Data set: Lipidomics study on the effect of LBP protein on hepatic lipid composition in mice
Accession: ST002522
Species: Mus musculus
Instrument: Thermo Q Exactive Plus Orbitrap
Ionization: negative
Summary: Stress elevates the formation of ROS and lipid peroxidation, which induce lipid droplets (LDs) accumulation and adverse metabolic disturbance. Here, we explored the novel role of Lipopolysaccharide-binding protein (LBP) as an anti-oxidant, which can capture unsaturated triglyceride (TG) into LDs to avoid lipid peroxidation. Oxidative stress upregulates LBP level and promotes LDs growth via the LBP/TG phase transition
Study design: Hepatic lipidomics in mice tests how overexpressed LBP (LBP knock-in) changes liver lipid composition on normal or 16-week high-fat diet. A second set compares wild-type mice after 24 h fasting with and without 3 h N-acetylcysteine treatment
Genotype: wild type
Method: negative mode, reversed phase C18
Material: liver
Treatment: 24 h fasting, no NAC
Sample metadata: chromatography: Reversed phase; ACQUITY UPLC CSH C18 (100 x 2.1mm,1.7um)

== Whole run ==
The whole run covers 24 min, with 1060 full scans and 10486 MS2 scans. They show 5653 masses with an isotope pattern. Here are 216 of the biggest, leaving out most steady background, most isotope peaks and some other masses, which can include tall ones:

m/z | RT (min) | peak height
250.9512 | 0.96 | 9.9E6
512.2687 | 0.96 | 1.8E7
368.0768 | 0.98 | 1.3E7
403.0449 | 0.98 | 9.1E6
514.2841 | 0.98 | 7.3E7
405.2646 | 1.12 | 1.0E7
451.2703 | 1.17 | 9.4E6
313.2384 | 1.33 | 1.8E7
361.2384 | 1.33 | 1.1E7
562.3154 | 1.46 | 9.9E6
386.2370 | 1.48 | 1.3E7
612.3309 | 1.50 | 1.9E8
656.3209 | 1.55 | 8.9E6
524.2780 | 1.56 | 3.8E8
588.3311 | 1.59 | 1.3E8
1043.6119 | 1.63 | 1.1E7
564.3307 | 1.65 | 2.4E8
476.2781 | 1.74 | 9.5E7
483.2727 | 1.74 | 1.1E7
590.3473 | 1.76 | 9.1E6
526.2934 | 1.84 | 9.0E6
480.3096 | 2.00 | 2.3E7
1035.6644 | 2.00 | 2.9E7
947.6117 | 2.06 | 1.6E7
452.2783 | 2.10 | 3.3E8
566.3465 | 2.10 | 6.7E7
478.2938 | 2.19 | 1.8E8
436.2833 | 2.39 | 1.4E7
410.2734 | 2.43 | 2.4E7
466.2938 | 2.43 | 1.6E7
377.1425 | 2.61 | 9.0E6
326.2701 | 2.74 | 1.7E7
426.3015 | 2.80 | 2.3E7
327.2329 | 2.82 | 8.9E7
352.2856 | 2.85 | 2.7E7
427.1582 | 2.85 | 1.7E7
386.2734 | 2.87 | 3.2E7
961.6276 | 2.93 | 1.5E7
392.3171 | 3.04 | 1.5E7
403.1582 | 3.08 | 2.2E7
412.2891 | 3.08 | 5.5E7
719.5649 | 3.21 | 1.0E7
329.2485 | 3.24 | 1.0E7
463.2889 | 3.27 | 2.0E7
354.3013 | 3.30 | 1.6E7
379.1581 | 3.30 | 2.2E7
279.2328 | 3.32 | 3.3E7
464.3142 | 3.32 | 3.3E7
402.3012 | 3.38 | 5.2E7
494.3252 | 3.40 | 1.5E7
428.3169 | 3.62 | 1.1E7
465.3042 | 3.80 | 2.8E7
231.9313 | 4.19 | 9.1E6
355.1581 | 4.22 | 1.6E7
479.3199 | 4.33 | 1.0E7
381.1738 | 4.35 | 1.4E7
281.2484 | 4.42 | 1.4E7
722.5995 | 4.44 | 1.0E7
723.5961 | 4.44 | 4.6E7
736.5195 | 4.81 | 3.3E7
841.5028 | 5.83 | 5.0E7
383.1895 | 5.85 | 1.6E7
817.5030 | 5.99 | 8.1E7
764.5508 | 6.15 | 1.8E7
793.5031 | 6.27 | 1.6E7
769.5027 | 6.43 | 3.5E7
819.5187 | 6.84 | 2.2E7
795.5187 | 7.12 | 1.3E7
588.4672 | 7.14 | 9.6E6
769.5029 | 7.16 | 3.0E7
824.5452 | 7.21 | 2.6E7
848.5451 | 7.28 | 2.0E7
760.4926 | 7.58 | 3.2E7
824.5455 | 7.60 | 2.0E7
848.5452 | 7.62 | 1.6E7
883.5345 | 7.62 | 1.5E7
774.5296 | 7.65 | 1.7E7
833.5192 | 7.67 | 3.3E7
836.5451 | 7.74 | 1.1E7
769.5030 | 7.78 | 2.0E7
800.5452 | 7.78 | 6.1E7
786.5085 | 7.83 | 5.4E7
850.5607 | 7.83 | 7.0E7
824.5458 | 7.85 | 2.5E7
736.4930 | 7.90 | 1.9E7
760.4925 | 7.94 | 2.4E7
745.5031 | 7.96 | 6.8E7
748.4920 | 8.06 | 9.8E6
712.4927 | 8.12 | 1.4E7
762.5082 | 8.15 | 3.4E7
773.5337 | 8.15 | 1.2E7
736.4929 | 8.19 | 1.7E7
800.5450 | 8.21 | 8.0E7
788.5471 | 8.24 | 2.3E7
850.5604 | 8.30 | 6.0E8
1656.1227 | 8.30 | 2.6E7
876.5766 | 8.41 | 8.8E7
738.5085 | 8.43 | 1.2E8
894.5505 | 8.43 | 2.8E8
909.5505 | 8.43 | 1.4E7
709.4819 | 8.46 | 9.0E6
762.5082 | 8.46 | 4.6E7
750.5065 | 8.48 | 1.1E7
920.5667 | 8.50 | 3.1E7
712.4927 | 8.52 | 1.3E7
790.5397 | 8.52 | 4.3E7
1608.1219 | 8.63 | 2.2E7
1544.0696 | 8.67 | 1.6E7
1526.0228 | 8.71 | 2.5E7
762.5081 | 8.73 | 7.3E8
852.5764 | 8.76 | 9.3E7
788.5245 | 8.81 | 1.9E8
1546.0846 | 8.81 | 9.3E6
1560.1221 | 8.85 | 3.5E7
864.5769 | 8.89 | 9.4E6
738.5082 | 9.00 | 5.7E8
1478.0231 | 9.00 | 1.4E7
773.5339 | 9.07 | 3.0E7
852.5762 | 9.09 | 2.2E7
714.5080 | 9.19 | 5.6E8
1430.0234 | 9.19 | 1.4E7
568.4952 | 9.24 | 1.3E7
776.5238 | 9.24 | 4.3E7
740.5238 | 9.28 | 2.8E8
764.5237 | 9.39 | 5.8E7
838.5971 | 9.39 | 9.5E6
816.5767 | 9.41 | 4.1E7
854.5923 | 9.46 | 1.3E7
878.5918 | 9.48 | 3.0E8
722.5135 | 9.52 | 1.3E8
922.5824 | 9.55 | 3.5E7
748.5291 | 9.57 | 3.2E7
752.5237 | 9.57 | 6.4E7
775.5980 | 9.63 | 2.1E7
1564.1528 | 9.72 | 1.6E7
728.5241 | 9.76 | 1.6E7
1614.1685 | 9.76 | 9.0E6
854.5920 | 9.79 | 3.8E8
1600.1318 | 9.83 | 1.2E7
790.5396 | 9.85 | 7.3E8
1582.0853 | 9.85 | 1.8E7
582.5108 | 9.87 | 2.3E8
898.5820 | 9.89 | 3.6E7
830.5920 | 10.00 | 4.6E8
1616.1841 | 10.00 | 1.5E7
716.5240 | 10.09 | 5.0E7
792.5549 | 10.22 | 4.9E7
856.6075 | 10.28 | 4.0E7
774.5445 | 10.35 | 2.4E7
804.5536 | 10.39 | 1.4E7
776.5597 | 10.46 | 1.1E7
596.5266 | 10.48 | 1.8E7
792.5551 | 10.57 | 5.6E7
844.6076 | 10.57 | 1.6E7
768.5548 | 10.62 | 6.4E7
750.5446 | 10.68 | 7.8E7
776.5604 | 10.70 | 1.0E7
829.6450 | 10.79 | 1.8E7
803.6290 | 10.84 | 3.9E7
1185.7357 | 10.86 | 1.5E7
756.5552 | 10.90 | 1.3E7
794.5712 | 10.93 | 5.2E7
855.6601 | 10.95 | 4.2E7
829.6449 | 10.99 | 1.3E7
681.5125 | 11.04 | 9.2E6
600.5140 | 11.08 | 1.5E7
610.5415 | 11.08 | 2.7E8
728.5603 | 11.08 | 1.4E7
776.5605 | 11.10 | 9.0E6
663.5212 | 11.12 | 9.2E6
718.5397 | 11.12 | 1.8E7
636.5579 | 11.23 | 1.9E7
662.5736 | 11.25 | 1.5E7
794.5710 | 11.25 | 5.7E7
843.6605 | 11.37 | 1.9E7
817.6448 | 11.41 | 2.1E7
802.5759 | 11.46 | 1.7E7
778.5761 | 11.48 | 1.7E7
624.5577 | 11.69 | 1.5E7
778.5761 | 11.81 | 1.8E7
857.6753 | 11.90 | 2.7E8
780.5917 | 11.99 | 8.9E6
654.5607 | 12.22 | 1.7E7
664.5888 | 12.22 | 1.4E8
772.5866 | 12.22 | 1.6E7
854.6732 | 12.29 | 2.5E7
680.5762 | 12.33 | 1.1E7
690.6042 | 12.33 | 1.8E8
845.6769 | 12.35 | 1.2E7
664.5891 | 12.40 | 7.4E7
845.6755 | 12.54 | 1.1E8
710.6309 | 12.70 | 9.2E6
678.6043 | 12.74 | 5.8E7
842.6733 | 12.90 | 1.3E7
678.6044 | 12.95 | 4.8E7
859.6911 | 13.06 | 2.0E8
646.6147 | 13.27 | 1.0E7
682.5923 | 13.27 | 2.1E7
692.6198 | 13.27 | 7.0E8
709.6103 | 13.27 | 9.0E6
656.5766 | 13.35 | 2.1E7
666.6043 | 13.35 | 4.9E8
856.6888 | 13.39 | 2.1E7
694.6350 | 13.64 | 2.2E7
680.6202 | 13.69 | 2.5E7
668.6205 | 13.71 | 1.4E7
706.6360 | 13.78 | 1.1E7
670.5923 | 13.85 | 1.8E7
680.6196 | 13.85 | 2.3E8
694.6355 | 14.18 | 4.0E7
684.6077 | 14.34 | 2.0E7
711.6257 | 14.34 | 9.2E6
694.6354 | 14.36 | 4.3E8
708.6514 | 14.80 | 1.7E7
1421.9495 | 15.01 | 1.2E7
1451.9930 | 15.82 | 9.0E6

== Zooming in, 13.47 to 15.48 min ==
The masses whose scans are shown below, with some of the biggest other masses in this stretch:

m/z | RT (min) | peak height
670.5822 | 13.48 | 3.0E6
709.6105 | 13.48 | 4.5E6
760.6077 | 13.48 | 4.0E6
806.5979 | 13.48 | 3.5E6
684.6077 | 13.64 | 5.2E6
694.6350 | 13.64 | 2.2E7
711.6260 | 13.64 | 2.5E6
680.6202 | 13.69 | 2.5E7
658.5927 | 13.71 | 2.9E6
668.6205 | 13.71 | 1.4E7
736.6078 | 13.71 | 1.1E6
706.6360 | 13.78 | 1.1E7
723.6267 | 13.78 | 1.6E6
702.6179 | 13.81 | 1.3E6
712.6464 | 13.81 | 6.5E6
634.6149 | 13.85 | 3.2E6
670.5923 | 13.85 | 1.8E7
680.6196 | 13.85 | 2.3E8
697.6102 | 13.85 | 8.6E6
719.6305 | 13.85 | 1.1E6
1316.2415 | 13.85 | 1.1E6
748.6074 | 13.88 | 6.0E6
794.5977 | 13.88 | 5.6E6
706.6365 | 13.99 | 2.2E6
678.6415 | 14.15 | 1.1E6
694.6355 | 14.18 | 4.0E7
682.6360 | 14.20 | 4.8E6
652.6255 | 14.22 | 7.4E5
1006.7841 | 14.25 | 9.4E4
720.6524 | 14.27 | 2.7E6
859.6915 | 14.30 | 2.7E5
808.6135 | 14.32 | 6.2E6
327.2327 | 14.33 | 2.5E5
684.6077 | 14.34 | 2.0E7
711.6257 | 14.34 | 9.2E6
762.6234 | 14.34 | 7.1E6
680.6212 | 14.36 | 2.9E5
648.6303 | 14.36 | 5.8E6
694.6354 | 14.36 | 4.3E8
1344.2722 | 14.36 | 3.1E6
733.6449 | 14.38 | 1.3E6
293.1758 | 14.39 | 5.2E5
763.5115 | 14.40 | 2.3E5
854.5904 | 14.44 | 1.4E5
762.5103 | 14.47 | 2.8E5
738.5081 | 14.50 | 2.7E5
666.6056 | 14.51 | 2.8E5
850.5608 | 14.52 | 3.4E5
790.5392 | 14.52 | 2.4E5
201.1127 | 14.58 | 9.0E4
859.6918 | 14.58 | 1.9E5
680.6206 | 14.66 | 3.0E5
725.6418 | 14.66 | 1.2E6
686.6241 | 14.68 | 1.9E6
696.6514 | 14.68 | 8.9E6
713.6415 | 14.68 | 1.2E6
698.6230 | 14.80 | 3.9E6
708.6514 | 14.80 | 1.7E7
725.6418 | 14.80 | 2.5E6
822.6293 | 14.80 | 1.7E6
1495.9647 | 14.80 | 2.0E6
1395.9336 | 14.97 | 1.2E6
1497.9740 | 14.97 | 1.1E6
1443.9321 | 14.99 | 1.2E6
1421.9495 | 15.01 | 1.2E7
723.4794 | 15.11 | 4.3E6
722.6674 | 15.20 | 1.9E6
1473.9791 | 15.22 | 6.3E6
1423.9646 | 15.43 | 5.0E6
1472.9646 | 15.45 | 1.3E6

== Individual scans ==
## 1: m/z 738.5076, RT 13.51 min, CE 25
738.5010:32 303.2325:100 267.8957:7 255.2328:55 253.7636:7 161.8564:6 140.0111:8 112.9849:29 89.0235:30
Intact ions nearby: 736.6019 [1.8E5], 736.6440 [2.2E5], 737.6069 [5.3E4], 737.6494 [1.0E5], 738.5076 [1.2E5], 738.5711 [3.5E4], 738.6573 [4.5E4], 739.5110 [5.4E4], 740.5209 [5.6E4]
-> The fragments point to phosphatidylethanolamine: PE 16:0_20:4, C41H74NO8P, [M-H]-. Double-bond positions are not determined.
Assigned peaks:
  89.0235 C3H5O3-
  140.0111 C2H7NO4P-
  255.2328 C16H31O2-
  303.2325 C20H31O2-
  738.5010 C41H73NO8P- precursor

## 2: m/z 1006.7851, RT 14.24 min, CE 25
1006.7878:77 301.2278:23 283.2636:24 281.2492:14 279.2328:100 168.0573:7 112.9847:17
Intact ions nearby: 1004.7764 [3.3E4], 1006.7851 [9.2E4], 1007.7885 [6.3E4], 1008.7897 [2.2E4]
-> C59H109NO9P-; most likely C59H110NO9P as [M-H]-. No structure assigned. Confidence 0.86.
Assigned peaks:
  279.2328 C18H31O2-
  281.2492 C18H33O2-
  283.2636 C18H35O2-
  1006.7878 C59H109NO9P- precursor
Candidates for C59H110NO9P [M-H]-, with the chance of each:
  0.10 CCCCCC=CCC=CCCCCCCCC(=O)OC(COC(=O)CCCCCCCCCCCCCCCCC)COP(=O)(O)OCCNC(=O)CCCCCCCC=CCCCCCCCC
  0.90 other

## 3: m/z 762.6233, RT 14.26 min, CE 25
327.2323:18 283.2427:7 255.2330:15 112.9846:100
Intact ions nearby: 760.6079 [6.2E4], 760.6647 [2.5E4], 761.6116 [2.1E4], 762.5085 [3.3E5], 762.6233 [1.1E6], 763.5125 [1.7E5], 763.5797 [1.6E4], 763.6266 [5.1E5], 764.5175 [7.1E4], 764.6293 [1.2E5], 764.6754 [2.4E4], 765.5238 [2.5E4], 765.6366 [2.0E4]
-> Composition C44H85NNaO7-; not identified further. This ion alone may not settle the call. Confidence 0.94.
Assigned peaks:
  112.9846 C2H2NaO4-
  255.2330 C16H31O2-
  283.2427 C21H31-
  327.2323 C22H31O2-

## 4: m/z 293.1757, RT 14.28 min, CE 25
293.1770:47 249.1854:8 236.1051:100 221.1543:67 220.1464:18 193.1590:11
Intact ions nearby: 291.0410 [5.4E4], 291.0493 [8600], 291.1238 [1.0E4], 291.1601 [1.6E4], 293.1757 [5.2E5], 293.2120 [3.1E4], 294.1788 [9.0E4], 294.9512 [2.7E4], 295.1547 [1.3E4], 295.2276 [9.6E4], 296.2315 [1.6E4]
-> Composition C17H25O4-; not identified further. Confidence 1.00.
Assigned peaks:
  193.1590 C13H21O-
  220.1464 C14H20O2-•
  221.1543 C14H21O2-
  236.1051 C13H16O4-•
  249.1854 C16H25O2-
  293.1770 C17H25O4- precursor

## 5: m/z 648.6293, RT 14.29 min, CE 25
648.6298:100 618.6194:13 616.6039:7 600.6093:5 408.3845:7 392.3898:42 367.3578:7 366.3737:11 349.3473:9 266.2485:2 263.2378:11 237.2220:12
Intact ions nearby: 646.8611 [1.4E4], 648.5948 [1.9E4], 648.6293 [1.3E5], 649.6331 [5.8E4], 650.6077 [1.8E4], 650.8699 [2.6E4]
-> C42H83NO3, seen as [M-H]-: Cer 42:1;O2.
Assigned peaks:
  237.2220 C16H29O-
  263.2378 C18H31O-
  266.2485 C17H32NO-
  349.3473 C24H45O-
  366.3737 C24H48NO-
  367.3578 C24H47O2-
  392.3898 C26H50NO-
  408.3845 C26H50NO2-
  616.6039 C41H78NO2-
  648.6298 C42H82NO3- precursor

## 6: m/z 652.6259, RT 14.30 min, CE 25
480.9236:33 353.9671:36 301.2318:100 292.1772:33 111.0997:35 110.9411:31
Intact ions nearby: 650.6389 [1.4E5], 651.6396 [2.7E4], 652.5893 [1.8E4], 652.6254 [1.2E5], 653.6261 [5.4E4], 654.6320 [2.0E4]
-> Best ion formula, uncertain: C41H82NO4-. A better scan would help confirm this. Much of the strong signal is not assigned to this ion.

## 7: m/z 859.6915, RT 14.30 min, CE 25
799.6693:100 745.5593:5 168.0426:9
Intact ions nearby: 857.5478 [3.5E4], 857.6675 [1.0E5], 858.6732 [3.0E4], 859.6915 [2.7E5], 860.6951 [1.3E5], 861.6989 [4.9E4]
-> SM 42:1;O2, C47H95N2O6P, [M+HCOO]-; sphingomyelin by its class-specific fragments.
Assigned peaks:
  168.0426 C4H11NO4P-
  799.6693 C46H92N2O6P-

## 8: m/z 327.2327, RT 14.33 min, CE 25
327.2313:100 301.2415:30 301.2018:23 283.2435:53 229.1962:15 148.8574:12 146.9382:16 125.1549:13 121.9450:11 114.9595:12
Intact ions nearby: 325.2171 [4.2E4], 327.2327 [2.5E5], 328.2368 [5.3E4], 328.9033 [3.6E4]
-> C22H31O2-; most likely C22H32O2 as [M-H]-. No structure assigned.

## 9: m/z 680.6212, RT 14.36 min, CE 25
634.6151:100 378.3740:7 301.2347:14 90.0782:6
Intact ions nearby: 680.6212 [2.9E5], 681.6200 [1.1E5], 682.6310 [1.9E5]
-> Composition C42H82NO5-; not identified further. Confidence 0.99.
Assigned peaks:
  378.3740 C25H48NO-
  634.6151 C41H80NO3-

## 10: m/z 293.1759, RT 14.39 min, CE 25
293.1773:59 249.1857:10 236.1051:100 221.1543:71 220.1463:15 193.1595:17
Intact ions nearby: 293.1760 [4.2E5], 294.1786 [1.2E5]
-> Composition C17H25O4-; not identified further. Confidence 1.00.
Assigned peaks:
  193.1595 C13H21O-
  220.1463 C14H20O2-•
  221.1543 C14H21O2-
  236.1051 C13H16O4-•
  249.1857 C16H25O2-
  293.1773 C17H25O4- precursor

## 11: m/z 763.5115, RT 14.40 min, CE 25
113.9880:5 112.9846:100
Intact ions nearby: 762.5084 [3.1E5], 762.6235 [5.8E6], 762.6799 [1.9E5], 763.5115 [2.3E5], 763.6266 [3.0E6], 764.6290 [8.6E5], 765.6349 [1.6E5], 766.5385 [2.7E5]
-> Composition C43H73NO8P-; not identified further. The selected precursor is its M+1 isotope peak. The spectrum may be mixed.

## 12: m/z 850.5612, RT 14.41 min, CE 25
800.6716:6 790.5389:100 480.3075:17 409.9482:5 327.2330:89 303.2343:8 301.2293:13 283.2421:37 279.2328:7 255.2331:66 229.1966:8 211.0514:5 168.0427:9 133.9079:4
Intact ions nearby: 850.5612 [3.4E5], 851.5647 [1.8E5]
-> PC 16:0_22:6, C46H80NO8P, [M+HCOO]-; phosphatidylcholine by its class-specific fragments.
Assigned peaks:
  168.0427 C4H11NO4P-
  229.1966 C17H25-
  255.2331 C16H31O2-
  279.2328 C18H31O2-
  283.2421 C21H31-
  327.2330 C22H31O2-
  480.3075 C27H44O7-•
  790.5389 C45H77NO8P-

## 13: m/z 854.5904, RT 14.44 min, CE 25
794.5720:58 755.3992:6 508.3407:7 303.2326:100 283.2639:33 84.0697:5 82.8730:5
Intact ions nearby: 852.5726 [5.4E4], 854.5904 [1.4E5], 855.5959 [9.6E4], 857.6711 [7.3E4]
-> phosphatidylcholine; PC 18:0_20:4; C46H84NO8P; [M+HCOO]-.
Assigned peaks:
  283.2639 C18H35O2-
  303.2326 C20H31O2-
  508.3407 C25H51NO7P-
  794.5720 C45H81NO8P-

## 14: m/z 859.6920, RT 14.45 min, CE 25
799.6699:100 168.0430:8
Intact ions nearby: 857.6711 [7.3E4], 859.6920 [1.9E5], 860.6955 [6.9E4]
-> Level 3: SM 42:1;O2 | C47H95N2O6P | [M+HCOO]-. Only the total of carbons and double bonds is known.
Assigned peaks:
  168.0430 C4H11NO4P-
  799.6699 C46H92N2O6P-

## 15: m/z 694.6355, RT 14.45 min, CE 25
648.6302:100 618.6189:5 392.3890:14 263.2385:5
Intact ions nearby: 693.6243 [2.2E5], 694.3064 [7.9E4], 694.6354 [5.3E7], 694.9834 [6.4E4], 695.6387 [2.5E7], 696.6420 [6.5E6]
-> Elutes with scan 5, and the two masses fit one molecule, C42H83NO3, as [M-H]- there and [M+HCOO]- here. That would make the ion C43H84NO5-.
Assigned peaks:
  263.2385 C18H31O-
  392.3890 C26H50NO-
  618.6189 C41H80NO2-
  648.6302 C42H82NO3-

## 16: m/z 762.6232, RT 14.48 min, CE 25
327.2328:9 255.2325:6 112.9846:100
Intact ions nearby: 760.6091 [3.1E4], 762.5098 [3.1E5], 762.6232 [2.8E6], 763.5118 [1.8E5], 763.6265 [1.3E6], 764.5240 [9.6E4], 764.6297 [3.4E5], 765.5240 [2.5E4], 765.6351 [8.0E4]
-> Elutes with scan 5, and together they fit one molecule, C42H83NO3, as [M-H]- there and [M+CF3COO]- here. Without that clue: Composition C44H85NNaO7-; not identified further. This ion alone may not settle the call. Confidence 0.97.
Assigned peaks:
  112.9846 C2H2NaO4-
  255.2325 C16H31O2-
  327.2328 C22H31O2-

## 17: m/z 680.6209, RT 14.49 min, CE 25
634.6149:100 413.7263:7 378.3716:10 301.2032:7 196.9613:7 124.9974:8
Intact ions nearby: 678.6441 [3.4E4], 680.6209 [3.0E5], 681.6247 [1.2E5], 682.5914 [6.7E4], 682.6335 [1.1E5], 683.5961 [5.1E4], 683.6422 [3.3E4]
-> Composition C42H82NO5-; not identified further. Confidence 0.99.
Assigned peaks:
  634.6149 C41H80NO3-

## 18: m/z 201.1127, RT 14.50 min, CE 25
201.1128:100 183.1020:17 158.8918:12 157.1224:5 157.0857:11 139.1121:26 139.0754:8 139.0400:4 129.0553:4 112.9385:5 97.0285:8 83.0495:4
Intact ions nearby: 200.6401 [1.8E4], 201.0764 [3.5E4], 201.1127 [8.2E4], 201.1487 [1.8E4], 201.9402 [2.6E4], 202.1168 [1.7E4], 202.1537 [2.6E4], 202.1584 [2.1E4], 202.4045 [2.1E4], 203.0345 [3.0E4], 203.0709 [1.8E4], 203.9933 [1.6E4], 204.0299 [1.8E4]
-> Composition C10H17O4-; not identified further. Confidence 0.92. Likely class: Fatty Acyls.
Assigned peaks:
  83.0495 C5H7O-
  97.0285 C5H5O2-
  129.0553 C6H9O3-
  139.0400 C7H7O3-
  139.0754 C8H11O2-
  139.1121 C9H15O-
  157.1224 C9H17O2-
  183.1020 C10H15O3-
  201.1128 C10H17O4- precursor

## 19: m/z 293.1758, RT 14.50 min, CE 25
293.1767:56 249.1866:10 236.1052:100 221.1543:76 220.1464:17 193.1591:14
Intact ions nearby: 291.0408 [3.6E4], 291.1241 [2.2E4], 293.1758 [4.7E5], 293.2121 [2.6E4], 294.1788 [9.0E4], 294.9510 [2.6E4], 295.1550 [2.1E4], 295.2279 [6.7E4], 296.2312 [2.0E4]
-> Composition C17H25O4-; not identified further. Confidence 1.00.
Assigned peaks:
  193.1591 C13H21O-
  220.1464 C14H20O2-•
  221.1543 C14H21O2-
  236.1052 C13H16O4-•
  249.1866 C16H25O2-
  293.1767 C17H25O4- precursor

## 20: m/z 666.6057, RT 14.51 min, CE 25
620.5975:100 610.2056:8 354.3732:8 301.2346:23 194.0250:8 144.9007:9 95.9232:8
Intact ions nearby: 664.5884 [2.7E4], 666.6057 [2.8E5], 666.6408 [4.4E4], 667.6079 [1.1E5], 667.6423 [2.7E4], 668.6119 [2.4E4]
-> Composition C41H80NO5-; not identified further. Confidence 0.97.
Assigned peaks:
  354.3732 C23H48NO-
  620.5975 C40H78NO3-

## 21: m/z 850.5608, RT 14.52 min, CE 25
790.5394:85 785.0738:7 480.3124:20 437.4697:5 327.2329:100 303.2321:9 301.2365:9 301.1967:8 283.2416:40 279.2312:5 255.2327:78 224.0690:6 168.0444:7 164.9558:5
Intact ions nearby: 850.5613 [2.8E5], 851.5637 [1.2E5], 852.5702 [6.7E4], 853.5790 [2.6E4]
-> phosphatidylcholine; PC 16:0_22:6; C46H80NO8P; [M+HCOO]-. Double-bond positions are not determined.
Assigned peaks:
  168.0444 C11H6NO-
  224.0690 C7H15NO5P-
  255.2327 C16H31O2-
  301.1967 C23H25-
  303.2321 C20H31O2-
  327.2329 C22H31O2-
  480.3124 C30H42NO4-
  790.5394 C45H77NO8P-

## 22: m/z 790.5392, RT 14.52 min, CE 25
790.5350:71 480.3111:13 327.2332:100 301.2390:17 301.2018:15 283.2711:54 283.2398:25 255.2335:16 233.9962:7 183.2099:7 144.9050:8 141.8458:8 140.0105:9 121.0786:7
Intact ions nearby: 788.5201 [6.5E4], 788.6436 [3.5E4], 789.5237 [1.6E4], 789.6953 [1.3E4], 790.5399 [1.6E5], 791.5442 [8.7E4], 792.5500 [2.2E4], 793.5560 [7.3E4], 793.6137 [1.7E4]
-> C45H77NO8P-; most likely C45H78NO8P as [M-H]-. No structure assigned. Confidence 0.98.
Assigned peaks:
  255.2335 C16H31O2-
  301.2018 C16H29O5-
  301.2390 C17H33O4-
  327.2332 C22H31O2-
  480.3111 C30H42NO4-
  790.5350 C45H77NO8P- precursor

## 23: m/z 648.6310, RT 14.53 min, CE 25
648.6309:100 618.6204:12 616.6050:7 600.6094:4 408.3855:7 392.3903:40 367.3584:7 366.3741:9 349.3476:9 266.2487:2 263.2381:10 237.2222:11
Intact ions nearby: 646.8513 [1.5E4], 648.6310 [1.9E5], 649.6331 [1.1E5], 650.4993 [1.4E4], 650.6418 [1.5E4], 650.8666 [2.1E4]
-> C42H83NO3, seen as [M-H]-: Cer 42:1;O2.
Assigned peaks:
  237.2222 C16H29O-
  263.2381 C18H31O-
  266.2487 C17H32NO-
  349.3476 C24H45O-
  366.3741 C24H48NO-
  367.3584 C24H47O2-
  392.3903 C26H50NO-
  408.3855 C26H50NO2-
  648.6309 C42H82NO3- precursor

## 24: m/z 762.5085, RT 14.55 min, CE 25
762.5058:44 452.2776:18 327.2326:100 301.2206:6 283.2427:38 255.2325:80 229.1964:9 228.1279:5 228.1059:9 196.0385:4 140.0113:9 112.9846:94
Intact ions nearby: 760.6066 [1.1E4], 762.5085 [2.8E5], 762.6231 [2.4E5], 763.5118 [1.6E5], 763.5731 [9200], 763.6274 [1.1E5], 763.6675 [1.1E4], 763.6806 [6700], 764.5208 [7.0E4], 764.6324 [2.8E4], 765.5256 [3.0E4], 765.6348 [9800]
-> [M-H]- of PE 16:0_22:6, C43H74NO8P (rule-based lipid annotation). Double-bond positions are not determined.
Assigned peaks:
  140.0113 C2H7NO4P-
  196.0385 C5H11NO5P-
  229.1964 C17H25-
  255.2325 C16H31O2-
  283.2427 C21H31-
  327.2326 C22H31O2-
  452.2776 C21H43NO7P-
  762.5058 C43H73NO8P- precursor

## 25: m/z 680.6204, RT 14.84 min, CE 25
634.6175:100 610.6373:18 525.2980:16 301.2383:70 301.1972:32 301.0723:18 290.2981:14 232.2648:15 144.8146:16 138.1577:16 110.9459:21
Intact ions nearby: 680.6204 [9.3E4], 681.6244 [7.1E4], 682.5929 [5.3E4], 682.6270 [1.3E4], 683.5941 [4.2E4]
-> Composition C42H82NO5-; not identified further.

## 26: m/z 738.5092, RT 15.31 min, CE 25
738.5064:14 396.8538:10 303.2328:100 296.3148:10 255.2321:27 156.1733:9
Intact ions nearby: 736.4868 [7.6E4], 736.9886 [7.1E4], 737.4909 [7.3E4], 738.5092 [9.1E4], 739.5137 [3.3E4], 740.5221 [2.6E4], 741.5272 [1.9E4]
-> Lipid PE 36:4 (C41H74NO8P, [M-H]-); chains and positions are not fixed. Confidence 0.93.
Assigned peaks:
  255.2321 C16H31O2-
  303.2328 C20H31O2-
  738.5064 C41H73NO8P- precursor

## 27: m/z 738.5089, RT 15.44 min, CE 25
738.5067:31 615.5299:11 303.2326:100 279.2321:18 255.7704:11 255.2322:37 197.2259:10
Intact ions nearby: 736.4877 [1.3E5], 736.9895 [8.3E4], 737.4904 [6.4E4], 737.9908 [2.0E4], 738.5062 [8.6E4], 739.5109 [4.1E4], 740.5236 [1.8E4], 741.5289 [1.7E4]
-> C41H73NO8P-; most likely C41H74NO8P as [M-H]-. No structure assigned. Confidence 0.95.
Assigned peaks:
  255.2322 C16H31O2-
  279.2321 C18H31O2-
  303.2326 C20H31O2-
  738.5067 C41H73NO8P- precursor

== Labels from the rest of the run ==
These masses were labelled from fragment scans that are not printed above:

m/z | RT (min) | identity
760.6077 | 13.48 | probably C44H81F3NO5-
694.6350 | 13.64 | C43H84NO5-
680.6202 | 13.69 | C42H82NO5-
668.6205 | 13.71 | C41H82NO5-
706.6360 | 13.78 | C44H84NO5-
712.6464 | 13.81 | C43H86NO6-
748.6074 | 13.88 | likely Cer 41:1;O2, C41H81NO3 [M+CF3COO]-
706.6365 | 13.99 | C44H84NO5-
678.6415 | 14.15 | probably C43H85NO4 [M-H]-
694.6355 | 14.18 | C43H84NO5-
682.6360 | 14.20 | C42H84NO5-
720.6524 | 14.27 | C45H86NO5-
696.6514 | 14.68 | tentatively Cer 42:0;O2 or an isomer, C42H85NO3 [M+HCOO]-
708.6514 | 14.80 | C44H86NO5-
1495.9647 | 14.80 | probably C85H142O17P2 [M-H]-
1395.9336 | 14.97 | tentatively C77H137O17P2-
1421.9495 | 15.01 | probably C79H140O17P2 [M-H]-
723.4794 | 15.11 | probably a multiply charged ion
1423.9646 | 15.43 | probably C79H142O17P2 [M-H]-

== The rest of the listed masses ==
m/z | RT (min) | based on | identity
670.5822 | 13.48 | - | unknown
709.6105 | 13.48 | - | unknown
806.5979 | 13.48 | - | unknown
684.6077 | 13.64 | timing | probably [M+Cl]- of the molecule that gives 694.6350 (C42H83NO3)
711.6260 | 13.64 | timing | probably [M+NO3]- of the molecule that gives 694.6350 (C42H83NO3)
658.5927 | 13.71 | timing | probably [M+Cl]- of the molecule that gives 668.6205 (C40H81NO3)
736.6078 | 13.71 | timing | probably [M+HCOO+HCOONa]- of the molecule that gives 668.6205 (C40H81NO3)
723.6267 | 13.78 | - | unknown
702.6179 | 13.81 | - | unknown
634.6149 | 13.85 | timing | probably [M-H]- of the molecule that gives 748.6074 (likely Cer 41:1;O2)
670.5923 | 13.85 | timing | probably [M+Cl]- of the molecule that gives 748.6074 (likely Cer 41:1;O2)
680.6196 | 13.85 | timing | probably [M+HCOO]- of the molecule that gives 748.6074 (likely Cer 41:1;O2)
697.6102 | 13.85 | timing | probably [M+NO3]- of the molecule that gives 748.6074 (likely Cer 41:1;O2)
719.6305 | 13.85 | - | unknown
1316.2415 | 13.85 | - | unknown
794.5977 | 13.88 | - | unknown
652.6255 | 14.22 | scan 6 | tentatively C41H82NO4- (the spectrum may be mixed)
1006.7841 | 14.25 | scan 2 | probably C59H110NO9P [M-H]-
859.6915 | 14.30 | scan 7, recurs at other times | SM 42:1;O2, C47H95N2O6P [M+HCOO]- (perhaps background, or a peak's tail)
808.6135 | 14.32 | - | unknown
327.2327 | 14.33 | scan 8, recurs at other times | probably C22H32O2 [M-H]- (perhaps background, or a peak's tail)
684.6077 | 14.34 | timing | probably [M+Cl]- of the molecule that gives 648.6303 (putatively Cer 42:1;O2)
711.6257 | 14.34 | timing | probably [M+NO3]- of the molecule that gives 648.6303 (putatively Cer 42:1;O2)
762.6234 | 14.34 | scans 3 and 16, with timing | probably C44H85NNaO7-, though it may just be [M+CF3COO]- of the molecule that gives 648.6303 (putatively Cer 42:1;O2)
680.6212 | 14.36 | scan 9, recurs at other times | C42H82NO5- (perhaps background, or a peak's tail)
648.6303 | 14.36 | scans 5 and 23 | putatively Cer 42:1;O2, C42H83NO3 [M-H]-
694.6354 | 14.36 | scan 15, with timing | probably [M+HCOO]- of the molecule that gives 648.6303 (putatively Cer 42:1;O2)
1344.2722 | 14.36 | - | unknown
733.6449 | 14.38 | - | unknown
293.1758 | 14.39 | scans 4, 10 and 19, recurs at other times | C17H25O4- (perhaps background, or a peak's tail)
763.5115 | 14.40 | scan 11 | perhaps an isotope peak of C43H73NO8P-
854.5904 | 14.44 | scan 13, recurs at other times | PC 18:0_20:4, C46H84NO8P [M+HCOO]- (perhaps background, or a peak's tail)
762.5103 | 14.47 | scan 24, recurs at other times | PE 16:0_22:6, C43H74NO8P [M-H]- (perhaps background, or a peak's tail)
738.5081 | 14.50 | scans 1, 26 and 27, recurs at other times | PE 16:0_20:4, C41H74NO8P [M-H]- (perhaps background, or a peak's tail)
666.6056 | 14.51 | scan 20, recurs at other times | C41H80NO5- (perhaps background, or a peak's tail)
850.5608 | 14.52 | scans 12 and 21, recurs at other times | PC 16:0_22:6, C46H80NO8P [M+HCOO]- (perhaps background, or a peak's tail)
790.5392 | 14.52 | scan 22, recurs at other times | probably C45H78NO8P [M-H]- (perhaps background, or a peak's tail)
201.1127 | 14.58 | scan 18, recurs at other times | C10H17O4- (perhaps background, or a peak's tail)
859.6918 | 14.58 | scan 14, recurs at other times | SM 42:1;O2, C47H95N2O6P [M+HCOO]- (perhaps background, or a peak's tail)
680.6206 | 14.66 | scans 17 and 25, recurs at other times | C42H82NO5- (perhaps background, or a peak's tail)
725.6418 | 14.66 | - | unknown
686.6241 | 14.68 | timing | probably [M+Cl]- of the molecule that gives 696.6514 (tentatively Cer 42:0;O2 or an isomer)
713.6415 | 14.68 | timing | probably [M+NO3]- of the molecule that gives 696.6514 (tentatively Cer 42:0;O2 or an isomer)
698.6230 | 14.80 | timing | probably [M+Cl]- of the molecule that gives 708.6514 (C43H85NO3)
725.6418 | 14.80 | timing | probably [M+NO3]- of the molecule that gives 708.6514 (C43H85NO3)
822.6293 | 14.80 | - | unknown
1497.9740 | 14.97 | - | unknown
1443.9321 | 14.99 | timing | probably [M+Na-2H]- of the molecule that gives 1421.9495 (C79H140O17P2)
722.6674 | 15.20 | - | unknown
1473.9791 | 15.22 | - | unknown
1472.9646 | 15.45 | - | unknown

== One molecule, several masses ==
- At 13.64 min, 3 masses probably come from one molecule, C42H83NO3: 694.6350 [M+HCOO]-, 684.6077 [M+Cl]- and 711.6260 [M+NO3]-.
- At 13.71 min, 3 masses probably come from one molecule, C40H81NO3: 668.6205 [M+HCOO]-, 658.5927 [M+Cl]- and 736.6078 [M+HCOO+HCOONa]-.
- At 13.88 min, 5 masses probably come from one molecule, likely Cer 41:1;O2 (C41H81NO3): 748.6074 [M+CF3COO]-, 634.6149 [M-H]-, 680.6196 [M+HCOO]-, 670.5923 [M+Cl]- and 697.6102 [M+NO3]-.
- At 14.36 min, 4 masses probably come from one molecule, putatively Cer 42:1;O2 (C42H83NO3): 648.6303 [M-H]-, 694.6354 [M+HCOO]-, 684.6077 [M+Cl]- and 711.6257 [M+NO3]-.
- At 14.68 min, 3 masses probably come from one molecule, tentatively Cer 42:0;O2 or an isomer (C42H85NO3): 696.6514 [M+HCOO]-, 686.6241 [M+Cl]- and 713.6415 [M+NO3]-.
- At 14.80 min, 3 masses probably come from one molecule, C43H85NO3: 708.6514 [M+HCOO]-, 698.6230 [M+Cl]- and 725.6418 [M+NO3]-.
- At 15.01 min, 2 masses probably come from one molecule, C79H140O17P2: 1421.9495 [M-H]- and 1443.9321 [M+Na-2H]-.